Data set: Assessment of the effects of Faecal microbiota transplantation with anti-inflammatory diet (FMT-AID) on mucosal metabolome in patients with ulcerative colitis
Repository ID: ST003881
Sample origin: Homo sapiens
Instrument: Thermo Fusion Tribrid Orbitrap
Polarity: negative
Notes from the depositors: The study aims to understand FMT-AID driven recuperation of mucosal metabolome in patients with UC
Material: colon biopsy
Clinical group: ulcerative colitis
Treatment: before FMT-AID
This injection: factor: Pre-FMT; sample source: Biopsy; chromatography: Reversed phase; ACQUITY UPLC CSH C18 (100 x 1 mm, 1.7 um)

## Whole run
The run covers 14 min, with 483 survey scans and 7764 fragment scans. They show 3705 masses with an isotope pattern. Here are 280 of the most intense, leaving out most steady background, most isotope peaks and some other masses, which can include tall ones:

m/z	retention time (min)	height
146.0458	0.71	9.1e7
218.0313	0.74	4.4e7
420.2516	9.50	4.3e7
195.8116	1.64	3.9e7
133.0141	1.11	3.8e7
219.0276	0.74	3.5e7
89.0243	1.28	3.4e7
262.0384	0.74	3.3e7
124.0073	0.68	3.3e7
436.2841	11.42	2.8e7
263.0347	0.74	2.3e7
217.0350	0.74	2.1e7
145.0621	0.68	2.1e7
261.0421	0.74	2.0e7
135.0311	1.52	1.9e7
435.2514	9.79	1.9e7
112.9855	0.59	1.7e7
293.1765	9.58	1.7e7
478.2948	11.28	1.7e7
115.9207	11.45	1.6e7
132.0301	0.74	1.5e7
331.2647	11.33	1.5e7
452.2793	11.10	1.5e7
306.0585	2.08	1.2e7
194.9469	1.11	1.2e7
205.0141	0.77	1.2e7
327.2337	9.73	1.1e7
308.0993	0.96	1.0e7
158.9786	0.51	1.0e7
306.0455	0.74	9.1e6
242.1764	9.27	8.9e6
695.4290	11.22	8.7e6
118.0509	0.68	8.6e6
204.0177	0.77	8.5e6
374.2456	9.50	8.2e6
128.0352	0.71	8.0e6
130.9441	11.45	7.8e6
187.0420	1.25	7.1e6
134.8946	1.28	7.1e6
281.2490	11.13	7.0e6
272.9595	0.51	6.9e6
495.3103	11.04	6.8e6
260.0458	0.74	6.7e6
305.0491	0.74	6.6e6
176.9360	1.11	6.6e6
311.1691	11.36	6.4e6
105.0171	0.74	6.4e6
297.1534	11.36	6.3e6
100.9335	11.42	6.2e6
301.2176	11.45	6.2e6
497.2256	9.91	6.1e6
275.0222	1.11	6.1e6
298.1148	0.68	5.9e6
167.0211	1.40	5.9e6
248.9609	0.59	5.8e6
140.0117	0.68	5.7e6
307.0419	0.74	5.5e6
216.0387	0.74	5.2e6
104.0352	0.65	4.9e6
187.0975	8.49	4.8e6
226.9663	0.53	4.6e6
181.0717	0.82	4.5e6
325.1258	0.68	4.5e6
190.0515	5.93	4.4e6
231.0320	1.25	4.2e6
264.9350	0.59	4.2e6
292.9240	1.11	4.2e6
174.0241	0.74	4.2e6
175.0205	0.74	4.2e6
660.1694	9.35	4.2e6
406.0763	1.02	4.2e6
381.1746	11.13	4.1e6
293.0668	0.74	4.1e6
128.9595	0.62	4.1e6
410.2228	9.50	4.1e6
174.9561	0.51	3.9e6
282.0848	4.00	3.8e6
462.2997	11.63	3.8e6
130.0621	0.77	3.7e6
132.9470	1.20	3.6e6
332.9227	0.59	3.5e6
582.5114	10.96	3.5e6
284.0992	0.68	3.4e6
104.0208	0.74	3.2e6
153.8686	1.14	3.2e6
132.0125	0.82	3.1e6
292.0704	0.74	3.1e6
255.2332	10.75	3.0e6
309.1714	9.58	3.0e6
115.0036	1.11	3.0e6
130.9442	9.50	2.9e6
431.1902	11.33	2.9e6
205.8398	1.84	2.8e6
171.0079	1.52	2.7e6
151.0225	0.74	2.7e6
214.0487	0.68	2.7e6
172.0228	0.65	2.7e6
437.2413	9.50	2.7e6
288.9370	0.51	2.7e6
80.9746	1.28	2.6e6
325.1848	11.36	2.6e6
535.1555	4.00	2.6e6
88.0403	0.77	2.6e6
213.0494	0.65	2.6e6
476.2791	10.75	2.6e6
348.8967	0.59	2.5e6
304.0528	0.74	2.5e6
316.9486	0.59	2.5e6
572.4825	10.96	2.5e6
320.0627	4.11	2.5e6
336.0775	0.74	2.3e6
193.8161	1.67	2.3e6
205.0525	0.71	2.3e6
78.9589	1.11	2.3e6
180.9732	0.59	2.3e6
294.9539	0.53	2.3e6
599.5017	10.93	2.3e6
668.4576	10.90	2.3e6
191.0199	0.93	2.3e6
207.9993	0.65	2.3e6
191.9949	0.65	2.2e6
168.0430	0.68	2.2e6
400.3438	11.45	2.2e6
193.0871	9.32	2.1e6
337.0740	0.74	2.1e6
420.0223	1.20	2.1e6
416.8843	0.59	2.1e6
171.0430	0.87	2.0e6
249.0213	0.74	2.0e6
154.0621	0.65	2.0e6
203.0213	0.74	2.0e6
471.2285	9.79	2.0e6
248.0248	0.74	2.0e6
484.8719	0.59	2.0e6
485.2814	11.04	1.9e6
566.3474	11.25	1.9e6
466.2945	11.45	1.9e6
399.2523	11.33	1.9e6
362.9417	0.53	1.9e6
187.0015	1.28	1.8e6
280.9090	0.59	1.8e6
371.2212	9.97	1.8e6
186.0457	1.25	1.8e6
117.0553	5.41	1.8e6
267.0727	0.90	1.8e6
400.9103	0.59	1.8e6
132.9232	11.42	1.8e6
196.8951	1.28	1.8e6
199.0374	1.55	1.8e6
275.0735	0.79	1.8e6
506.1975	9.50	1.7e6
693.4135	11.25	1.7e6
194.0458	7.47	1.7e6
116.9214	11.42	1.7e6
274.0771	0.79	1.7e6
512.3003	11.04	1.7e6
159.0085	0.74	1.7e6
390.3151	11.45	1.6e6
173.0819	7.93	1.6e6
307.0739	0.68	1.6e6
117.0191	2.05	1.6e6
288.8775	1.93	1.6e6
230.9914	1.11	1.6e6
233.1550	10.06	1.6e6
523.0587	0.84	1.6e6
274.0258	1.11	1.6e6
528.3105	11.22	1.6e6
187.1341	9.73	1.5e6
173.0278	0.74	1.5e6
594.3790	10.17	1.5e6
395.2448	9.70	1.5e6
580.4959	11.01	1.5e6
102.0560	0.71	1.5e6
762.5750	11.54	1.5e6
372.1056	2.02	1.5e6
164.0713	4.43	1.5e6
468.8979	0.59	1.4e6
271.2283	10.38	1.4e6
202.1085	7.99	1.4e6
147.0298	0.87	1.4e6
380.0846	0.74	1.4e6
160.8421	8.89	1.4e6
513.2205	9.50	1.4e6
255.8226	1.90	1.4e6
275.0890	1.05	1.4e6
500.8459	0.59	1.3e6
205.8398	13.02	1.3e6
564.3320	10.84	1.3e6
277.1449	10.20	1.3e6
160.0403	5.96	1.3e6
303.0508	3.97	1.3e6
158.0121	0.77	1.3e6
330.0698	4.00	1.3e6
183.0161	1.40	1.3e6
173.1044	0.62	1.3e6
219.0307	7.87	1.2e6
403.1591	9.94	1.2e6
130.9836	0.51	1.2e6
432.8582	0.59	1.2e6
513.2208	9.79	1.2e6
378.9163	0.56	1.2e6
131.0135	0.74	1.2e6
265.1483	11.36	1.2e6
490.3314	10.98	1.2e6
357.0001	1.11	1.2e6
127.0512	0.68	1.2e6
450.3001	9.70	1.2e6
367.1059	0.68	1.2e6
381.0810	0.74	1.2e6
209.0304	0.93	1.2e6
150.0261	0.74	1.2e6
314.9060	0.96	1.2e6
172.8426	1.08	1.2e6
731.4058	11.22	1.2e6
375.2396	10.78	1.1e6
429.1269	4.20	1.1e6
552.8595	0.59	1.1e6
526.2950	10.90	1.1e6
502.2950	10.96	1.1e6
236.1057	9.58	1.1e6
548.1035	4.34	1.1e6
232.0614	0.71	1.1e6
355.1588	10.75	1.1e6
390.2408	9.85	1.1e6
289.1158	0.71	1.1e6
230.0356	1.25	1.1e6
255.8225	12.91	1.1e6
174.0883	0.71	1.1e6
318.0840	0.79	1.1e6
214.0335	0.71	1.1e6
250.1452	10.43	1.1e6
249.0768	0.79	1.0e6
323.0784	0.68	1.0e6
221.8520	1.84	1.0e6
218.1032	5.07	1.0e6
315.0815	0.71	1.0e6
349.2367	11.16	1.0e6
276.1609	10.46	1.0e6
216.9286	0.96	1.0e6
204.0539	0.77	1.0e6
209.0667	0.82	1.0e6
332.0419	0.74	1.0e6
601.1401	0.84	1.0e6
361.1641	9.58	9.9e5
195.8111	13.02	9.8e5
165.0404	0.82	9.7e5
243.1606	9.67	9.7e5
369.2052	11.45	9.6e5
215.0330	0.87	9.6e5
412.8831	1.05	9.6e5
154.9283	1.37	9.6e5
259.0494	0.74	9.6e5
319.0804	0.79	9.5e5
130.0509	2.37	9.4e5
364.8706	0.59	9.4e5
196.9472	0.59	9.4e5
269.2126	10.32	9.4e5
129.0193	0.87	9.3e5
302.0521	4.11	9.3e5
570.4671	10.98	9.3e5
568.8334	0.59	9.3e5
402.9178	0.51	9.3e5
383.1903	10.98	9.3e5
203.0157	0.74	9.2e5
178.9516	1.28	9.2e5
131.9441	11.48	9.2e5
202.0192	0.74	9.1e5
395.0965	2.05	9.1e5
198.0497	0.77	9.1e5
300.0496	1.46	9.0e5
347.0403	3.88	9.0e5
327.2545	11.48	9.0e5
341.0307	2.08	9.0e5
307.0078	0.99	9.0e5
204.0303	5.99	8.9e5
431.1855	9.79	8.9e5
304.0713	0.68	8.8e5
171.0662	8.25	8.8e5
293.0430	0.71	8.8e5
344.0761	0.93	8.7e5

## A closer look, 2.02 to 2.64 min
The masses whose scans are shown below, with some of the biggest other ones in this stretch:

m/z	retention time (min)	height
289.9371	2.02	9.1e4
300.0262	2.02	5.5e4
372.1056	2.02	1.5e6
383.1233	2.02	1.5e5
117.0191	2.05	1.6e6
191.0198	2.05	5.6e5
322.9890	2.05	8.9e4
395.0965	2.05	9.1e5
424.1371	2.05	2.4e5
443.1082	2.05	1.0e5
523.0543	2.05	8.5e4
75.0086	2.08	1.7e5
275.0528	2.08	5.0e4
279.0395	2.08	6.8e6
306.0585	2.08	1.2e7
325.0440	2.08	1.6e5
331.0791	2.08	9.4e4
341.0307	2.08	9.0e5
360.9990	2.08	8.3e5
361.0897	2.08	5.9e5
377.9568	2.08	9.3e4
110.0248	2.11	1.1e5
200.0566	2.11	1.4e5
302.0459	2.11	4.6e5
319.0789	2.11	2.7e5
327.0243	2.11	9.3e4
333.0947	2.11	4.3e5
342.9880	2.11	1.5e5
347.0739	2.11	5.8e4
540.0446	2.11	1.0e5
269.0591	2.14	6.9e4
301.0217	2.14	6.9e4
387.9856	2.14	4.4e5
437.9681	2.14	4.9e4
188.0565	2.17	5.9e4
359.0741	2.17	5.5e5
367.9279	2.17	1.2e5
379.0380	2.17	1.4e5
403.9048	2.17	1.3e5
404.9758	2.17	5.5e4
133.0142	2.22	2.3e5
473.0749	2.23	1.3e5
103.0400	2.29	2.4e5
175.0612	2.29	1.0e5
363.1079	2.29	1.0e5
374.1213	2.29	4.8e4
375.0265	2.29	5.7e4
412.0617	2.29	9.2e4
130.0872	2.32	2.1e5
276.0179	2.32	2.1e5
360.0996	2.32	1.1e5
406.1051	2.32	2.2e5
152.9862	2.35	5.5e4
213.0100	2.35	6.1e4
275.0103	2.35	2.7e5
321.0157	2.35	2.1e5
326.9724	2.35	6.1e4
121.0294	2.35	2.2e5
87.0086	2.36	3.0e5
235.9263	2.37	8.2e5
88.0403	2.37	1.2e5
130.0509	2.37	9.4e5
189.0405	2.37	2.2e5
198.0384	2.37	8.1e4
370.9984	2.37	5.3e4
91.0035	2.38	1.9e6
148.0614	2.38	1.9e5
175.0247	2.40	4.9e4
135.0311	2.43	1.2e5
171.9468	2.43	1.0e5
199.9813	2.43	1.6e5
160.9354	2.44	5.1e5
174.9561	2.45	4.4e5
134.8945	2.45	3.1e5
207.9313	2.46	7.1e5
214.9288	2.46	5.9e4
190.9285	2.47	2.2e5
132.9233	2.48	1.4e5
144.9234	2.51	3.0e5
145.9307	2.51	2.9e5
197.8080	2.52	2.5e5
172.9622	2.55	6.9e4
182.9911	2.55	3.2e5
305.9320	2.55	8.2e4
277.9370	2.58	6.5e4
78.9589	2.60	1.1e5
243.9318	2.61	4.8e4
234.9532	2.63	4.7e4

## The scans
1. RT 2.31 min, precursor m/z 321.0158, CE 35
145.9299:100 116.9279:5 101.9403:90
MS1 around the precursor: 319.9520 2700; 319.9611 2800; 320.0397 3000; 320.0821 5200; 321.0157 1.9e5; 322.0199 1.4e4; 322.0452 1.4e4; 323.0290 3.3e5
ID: Reads as inorganic or metal-containing ion. Confidence 0.80.

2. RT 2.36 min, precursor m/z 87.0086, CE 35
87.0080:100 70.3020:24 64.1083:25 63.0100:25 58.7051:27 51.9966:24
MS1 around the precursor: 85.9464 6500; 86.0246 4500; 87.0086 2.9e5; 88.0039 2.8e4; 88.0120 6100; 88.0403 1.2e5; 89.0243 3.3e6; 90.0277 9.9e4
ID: Tentative composition C3H3O3-. This scan alone may not settle the call.

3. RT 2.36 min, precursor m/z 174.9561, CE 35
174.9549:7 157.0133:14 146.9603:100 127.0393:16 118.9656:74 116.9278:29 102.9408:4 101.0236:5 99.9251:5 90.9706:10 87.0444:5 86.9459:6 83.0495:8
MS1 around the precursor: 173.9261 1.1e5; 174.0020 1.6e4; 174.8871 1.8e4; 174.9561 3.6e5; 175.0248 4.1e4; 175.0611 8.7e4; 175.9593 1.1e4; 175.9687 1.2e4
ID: Likely calcium adduct ion: CaC3H3O6-. Confidence 0.89.

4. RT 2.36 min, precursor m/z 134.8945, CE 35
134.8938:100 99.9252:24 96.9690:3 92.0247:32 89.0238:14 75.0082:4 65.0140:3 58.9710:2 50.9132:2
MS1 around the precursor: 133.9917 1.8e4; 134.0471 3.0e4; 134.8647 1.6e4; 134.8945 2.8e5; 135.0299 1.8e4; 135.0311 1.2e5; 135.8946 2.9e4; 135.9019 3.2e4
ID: Not annotated.

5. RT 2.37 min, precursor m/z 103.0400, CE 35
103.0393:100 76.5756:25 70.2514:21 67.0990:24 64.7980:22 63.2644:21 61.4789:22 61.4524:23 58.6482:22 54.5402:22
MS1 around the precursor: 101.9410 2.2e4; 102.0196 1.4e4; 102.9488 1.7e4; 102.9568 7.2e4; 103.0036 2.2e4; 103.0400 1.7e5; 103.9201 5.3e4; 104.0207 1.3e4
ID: Tentative composition C4H7O3-. This scan alone may not settle the call. Some main peaks are unassigned, so the spectrum may be mixed.

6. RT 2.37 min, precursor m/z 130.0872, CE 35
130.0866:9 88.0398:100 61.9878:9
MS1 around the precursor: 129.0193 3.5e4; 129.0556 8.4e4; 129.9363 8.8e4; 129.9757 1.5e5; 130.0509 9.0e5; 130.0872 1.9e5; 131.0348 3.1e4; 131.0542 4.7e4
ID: C6H12NO2-; most likely C6H13NO2 as [M-H]-. No structure assigned. This scan alone may not settle the call. Confidence 0.83. The spectrum may be mixed.
Annotated peaks: 88.0398 C3H6NO2- (loss of C3H6) | 130.0866 C6H12NO2- precursor

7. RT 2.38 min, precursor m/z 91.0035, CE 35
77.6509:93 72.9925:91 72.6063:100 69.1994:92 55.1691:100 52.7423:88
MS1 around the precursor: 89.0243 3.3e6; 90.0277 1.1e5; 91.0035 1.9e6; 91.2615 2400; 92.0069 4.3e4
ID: Tentative composition C2H3O4-. This scan alone may not settle the call. Some main peaks are unassigned, so the spectrum may be mixed.

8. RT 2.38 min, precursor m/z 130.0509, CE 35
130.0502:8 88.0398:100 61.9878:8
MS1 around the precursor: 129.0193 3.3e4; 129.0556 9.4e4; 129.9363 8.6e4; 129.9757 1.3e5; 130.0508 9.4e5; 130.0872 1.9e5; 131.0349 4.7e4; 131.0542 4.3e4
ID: Likely N-acetylalanine, CC(=O)NC(C)C(=O)O (C5H9NO3, [M-H]-). Confidence 0.78.
Annotated peaks: 88.0398 C3H6NO2- (loss of C2H2O) | 130.0502 C5H8NO3- precursor
Structure candidates for C5H9NO3 [M-H]-, most likely first: N-acetylalanine, CC(=O)NC(C)C(=O)O, p=0.78 | other, p=0.22

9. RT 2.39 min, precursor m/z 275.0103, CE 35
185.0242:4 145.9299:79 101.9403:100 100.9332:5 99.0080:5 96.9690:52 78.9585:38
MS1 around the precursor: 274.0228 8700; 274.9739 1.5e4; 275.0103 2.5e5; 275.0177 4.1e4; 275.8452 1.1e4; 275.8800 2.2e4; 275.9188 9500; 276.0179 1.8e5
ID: Reads as inorganic or metal-containing ion. Confidence 0.80.

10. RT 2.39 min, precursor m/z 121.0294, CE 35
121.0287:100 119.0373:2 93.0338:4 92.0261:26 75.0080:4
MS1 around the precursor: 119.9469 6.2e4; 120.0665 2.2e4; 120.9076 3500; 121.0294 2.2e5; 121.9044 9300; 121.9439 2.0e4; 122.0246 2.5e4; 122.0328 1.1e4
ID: [M-H]- of C7H6O2; a weak lead is 4-hydroxybenzaldehyde, O=Cc1ccc(O)cc1 or something close to it. Confidence 0.64. Class: Organooxygen compounds.
Annotated peaks: 92.0261 C6H4O-• | 93.0338 C6H5O- (loss of CO) | 121.0287 C7H5O2- precursor
Structure candidates for C7H6O2 [M-H]-, most likely first: 4-hydroxybenzaldehyde, O=Cc1ccc(O)cc1, p=0.50 | 3-Hydroxybenzaldehyde, O=Cc1cccc(O)c1, p=0.18 | 3-(hydroxymethylidene)cyclopenta-1,4-diene-1-carbaldehyde, O=CC1=CC(=CO)C=C1, p=0.04 | other, p=0.28

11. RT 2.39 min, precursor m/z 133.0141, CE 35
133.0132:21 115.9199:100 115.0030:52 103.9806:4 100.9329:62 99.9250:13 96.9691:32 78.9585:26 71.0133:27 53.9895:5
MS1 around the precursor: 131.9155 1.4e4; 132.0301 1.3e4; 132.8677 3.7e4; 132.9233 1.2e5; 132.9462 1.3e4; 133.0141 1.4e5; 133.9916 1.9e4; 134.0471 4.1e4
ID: Mass differences fit H2O to 115.0030. The spectrum may be mixed.

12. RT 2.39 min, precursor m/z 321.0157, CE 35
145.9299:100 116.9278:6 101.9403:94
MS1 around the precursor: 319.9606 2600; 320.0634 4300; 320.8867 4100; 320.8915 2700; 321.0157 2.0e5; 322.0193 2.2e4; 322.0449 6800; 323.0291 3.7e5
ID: Reads as inorganic or metal-containing ion. Confidence 0.80.

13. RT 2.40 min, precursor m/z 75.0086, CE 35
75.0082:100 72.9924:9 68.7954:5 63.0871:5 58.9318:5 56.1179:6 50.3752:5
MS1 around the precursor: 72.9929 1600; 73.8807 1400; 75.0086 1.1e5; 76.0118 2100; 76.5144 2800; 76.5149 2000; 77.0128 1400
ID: Tentative composition C2H3O3-.

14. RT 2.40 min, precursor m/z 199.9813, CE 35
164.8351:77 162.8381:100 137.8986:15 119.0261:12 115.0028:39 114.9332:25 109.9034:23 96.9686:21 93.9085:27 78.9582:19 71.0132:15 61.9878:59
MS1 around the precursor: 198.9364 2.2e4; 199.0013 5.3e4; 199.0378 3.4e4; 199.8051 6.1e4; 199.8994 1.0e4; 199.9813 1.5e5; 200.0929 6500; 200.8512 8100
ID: Reads as inorganic or metal-containing ion. Confidence 0.80.

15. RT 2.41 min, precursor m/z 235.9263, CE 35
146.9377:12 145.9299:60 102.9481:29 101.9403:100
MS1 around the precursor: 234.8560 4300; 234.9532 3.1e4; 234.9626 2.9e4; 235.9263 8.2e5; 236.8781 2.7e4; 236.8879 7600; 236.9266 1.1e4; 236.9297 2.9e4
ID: Reads as inorganic or metal-containing ion. Confidence 0.80.

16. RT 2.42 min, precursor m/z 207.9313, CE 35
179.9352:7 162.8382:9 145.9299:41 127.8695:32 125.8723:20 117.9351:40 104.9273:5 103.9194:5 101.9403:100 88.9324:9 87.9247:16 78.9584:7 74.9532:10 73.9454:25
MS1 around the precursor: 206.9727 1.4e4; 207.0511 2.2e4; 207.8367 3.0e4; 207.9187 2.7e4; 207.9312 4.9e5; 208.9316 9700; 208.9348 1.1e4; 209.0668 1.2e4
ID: Reads as inorganic or metal-containing ion. Confidence 0.80.

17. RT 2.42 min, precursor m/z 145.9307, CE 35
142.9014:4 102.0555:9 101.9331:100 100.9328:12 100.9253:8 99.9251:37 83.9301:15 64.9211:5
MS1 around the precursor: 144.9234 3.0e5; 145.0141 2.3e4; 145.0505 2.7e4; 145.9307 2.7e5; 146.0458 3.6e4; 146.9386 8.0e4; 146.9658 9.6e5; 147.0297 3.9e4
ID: Reads as inorganic or metal-containing ion. Confidence 0.80.

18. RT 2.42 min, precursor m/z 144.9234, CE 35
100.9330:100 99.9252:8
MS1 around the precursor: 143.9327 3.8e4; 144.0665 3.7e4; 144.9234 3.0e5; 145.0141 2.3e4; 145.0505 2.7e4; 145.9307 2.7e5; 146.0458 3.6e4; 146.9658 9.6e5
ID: Reads as inorganic or metal-containing ion. Confidence 0.80.

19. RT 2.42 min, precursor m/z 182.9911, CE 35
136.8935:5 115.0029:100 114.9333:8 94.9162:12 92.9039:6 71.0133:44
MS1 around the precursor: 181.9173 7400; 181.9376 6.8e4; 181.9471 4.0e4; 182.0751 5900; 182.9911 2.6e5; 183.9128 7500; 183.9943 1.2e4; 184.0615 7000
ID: C5H4NaO6-; most likely C4H4O4 as [M-H+HCOONa]-. No structure assigned. Another ion of the same compound would help confirm this. Confidence 0.82.
Annotated peaks: 71.0133 C3H3O2- | 115.0029 C4H3O4- (loss of CHNaO2)

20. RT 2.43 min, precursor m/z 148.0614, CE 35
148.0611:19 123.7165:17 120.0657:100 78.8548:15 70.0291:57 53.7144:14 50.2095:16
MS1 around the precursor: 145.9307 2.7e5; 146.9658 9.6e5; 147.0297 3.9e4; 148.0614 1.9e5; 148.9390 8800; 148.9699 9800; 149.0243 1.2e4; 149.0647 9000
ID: Tentative composition C5H10NO4-. Confidence 0.57.
Annotated peaks: 70.0291 C3H4NO- (loss of C2H6O3) | 120.0657 C4H10NO3- (loss of CO) | 148.0611 C5H10NO4- precursor
Structure candidates for C5H11NO4 [M-H]-, most likely first: N-[1,3-dihydroxy-2-(hydroxymethyl)propan-2-yl]formamide, O=CNC(CO)(CO)CO, p=0.14 | N-(2,3,4-trihydroxybutyl)formamide, O=CNCC(O)C(O)CO, p=0.04 | other, p=0.82

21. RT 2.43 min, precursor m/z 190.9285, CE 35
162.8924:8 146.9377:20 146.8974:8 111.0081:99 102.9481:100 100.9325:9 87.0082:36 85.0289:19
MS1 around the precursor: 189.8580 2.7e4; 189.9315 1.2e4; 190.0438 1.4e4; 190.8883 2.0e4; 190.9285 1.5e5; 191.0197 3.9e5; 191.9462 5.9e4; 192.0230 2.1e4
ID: Reads as inorganic or metal-containing ion. Confidence 0.80. The spectrum may be mixed.

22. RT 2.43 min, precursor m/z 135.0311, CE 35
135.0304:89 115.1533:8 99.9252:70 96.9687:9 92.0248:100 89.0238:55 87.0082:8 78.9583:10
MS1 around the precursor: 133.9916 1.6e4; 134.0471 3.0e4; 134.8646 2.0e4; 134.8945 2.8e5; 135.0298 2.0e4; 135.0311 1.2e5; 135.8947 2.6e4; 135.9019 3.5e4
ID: Composition C5H3N4O-; not identified further. This scan alone may not settle the call. The spectrum may be mixed.

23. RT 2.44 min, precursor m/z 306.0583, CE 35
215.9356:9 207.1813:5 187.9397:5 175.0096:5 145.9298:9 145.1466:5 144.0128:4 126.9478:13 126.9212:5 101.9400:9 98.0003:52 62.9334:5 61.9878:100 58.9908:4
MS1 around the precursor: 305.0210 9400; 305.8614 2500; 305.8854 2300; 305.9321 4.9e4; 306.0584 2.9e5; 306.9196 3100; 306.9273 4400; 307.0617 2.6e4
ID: Ranked ion formulas (unconfirmed): C9H12N3O9-, score 0.40.

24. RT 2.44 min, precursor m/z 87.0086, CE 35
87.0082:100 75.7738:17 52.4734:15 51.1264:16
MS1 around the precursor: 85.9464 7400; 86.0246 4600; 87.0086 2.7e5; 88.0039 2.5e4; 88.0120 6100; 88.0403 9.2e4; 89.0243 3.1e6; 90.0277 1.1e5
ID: Tentative composition C3H3O3-. This scan alone may not settle the call.

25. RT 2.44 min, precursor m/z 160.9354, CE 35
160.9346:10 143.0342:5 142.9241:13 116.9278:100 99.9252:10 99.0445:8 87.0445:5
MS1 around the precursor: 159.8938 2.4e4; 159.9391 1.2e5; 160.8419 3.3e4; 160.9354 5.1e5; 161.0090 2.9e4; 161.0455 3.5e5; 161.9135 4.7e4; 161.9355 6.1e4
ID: Reads as inorganic or metal-containing ion. Confidence 0.80.

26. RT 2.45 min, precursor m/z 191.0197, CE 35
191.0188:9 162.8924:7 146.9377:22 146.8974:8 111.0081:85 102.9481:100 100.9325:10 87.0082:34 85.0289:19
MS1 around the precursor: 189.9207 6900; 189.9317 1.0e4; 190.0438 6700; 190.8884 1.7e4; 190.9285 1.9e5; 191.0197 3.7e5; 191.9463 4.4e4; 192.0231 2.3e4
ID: C6H8O7, seen as [M-H]-; assigned to Citric acid, O=C(O)CC(O)(CC(=O)O)C(=O)O. Confidence 0.93. Class: Carboxylic acids and derivatives.
Annotated peaks: 85.0289 C4H5O2- | 87.0082 C3H3O3- | 111.0081 C5H3O3- (loss of CH4O4) | 191.0188 C6H7O7- precursor
Structure candidates for C6H8O7 [M-H]-, most likely first: Citric acid, O=C(O)CC(O)(CC(=O)O)C(=O)O, p=0.93 | other, p=0.07

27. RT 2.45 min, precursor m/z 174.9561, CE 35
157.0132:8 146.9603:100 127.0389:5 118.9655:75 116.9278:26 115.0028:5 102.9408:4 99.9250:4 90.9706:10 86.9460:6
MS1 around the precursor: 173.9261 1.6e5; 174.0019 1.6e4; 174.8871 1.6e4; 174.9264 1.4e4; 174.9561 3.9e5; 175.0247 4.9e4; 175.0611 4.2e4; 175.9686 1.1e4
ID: Likely calcium adduct ion: CaC3H3O6-. Confidence 0.89.

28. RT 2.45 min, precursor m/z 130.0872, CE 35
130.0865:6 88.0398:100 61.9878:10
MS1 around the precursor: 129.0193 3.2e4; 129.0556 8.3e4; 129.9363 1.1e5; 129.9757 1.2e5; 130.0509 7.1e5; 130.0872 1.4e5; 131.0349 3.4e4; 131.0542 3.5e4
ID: C6H12NO2-; most likely C6H13NO2 as [M-H]-. No structure assigned. This scan alone may not settle the call. Confidence 0.83. The spectrum may be mixed.
Annotated peaks: 88.0398 C3H6NO2- (loss of C3H6) | 130.0865 C6H12NO2- precursor

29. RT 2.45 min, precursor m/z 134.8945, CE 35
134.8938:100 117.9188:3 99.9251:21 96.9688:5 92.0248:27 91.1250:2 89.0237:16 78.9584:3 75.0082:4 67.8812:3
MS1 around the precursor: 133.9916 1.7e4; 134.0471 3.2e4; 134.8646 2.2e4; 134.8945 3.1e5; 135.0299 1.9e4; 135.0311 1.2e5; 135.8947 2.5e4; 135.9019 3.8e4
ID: No annotation.

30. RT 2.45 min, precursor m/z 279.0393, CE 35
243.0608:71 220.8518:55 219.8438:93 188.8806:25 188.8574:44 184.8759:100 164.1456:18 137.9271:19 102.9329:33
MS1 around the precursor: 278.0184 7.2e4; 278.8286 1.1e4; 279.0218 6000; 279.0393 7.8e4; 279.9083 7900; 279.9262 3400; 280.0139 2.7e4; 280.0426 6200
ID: Reads as inorganic or metal-containing ion. Confidence 0.65.

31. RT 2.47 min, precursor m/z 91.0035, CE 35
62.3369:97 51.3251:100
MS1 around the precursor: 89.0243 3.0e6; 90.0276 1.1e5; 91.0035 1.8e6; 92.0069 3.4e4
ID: Tentative composition C2H3O4-. This scan alone may not settle the call. Some main peaks are unassigned, so the spectrum may be mixed.

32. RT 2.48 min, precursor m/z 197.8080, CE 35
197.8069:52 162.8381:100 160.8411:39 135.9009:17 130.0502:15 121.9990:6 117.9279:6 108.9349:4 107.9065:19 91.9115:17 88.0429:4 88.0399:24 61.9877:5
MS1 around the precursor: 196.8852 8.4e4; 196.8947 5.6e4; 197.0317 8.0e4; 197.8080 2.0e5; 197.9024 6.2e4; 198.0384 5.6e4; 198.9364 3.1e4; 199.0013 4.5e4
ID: Reads as inorganic or metal-containing ion. This scan alone may not settle the call. Confidence 0.78.

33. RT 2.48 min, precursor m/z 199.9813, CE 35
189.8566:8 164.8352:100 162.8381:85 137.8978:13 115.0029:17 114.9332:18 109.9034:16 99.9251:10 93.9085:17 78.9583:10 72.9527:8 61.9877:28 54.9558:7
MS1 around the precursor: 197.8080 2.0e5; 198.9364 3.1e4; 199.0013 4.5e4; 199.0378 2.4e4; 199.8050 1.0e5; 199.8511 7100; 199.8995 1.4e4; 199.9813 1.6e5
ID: Reads as inorganic or metal-containing ion. Confidence 0.80.

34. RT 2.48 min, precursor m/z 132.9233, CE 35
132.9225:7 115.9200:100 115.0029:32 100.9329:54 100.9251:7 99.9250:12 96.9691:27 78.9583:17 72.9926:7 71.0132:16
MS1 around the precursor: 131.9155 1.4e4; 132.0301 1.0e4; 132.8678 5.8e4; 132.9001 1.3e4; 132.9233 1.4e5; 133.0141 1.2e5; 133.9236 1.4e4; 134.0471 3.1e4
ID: Reads as inorganic or metal-containing ion. Confidence 0.80. The spectrum may be mixed.

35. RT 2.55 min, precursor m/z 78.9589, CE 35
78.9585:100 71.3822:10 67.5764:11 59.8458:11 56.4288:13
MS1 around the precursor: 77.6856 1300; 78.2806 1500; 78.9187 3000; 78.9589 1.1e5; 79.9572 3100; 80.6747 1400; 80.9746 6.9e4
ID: Composition O3P-; not identified further. Possibly formed in the source.

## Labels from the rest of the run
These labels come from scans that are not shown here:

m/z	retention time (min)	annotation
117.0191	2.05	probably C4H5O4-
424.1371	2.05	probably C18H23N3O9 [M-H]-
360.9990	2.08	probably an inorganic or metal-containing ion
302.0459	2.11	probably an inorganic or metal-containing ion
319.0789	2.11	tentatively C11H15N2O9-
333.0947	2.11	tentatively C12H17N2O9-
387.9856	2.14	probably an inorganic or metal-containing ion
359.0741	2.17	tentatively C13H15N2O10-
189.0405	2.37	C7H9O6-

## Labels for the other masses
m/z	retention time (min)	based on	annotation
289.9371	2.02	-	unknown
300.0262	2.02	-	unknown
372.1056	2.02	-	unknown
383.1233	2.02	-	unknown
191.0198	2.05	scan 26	Citric acid, C6H8O7 [M-H]-
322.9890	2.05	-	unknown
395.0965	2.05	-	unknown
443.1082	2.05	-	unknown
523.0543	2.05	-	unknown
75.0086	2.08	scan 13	tentatively C2H3O3-
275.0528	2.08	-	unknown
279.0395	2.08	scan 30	probably an inorganic or metal-containing ion
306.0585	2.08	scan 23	unknown
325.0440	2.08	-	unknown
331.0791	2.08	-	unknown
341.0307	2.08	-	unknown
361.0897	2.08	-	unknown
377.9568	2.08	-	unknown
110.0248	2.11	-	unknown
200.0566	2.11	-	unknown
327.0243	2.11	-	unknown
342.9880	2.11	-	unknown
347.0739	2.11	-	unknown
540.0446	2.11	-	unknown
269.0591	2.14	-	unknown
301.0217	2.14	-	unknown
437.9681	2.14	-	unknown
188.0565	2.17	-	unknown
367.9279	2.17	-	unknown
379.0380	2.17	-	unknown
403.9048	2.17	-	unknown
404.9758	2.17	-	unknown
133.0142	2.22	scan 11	unknown
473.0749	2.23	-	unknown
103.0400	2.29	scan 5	tentatively C4H7O3- (the spectrum may be mixed)
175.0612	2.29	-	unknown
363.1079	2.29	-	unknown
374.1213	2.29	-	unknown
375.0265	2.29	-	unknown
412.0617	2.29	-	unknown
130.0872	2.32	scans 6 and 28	probably C6H13NO2 [M-H]- (the spectrum may be mixed)
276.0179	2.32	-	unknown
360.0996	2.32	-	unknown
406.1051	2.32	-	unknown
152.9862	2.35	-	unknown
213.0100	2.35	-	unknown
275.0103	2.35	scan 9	probably an inorganic or metal-containing ion
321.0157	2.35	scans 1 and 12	probably an inorganic or metal-containing ion
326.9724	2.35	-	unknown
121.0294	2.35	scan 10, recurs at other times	tentatively 4-hydroxybenzaldehyde or an isomer, C7H6O2 [M-H]- (perhaps background, or a peak's tail)
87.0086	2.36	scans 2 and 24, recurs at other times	tentatively C3H3O3- (perhaps background, or a peak's tail)
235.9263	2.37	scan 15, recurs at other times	probably an inorganic or metal-containing ion (perhaps background, or a peak's tail)
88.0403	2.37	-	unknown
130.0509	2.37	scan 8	likely N-acetylalanine, C5H9NO3 [M-H]-
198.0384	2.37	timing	probably [M-H+HCOONa]- of the molecule that gives 130.0509 (likely N-acetylalanine)
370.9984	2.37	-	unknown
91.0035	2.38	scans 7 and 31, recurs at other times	tentatively C2H3O4- (the spectrum may be mixed) (perhaps background, or a peak's tail)
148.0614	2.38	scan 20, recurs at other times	tentatively C5H10NO4- (perhaps background, or a peak's tail)
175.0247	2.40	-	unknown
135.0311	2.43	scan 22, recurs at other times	probably C5H3N4O- (the spectrum may be mixed) (perhaps background, or a peak's tail)
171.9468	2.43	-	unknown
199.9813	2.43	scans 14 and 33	probably an inorganic or metal-containing ion
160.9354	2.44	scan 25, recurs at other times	probably an inorganic or metal-containing ion (perhaps background, or a peak's tail)
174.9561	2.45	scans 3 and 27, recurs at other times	probably a calcium adduct ion (perhaps background, or a peak's tail)
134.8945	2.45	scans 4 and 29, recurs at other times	unknown (perhaps background, or a peak's tail)
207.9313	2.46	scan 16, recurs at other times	probably an inorganic or metal-containing ion (perhaps background, or a peak's tail)
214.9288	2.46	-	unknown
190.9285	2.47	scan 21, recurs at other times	probably an inorganic or metal-containing ion (perhaps background, or a peak's tail)
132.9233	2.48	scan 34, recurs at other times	probably an inorganic or metal-containing ion (perhaps background, or a peak's tail)
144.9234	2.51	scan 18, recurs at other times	probably an inorganic or metal-containing ion (perhaps background, or a peak's tail)
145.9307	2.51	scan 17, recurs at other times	probably an inorganic or metal-containing ion (perhaps background, or a peak's tail)
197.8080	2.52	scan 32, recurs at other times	probably an inorganic or metal-containing ion (perhaps background, or a peak's tail)
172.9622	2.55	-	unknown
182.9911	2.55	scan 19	probably C4H4O4 [M-H+HCOONa]-
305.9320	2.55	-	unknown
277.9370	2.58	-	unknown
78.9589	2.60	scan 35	probably O3P-
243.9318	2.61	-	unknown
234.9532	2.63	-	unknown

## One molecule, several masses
- At 2.37 min, 2 masses probably come from one molecule, likely N-acetylalanine (C5H9NO3): 130.0509 [M-H]- and 198.0384 [M-H+HCOONa]-.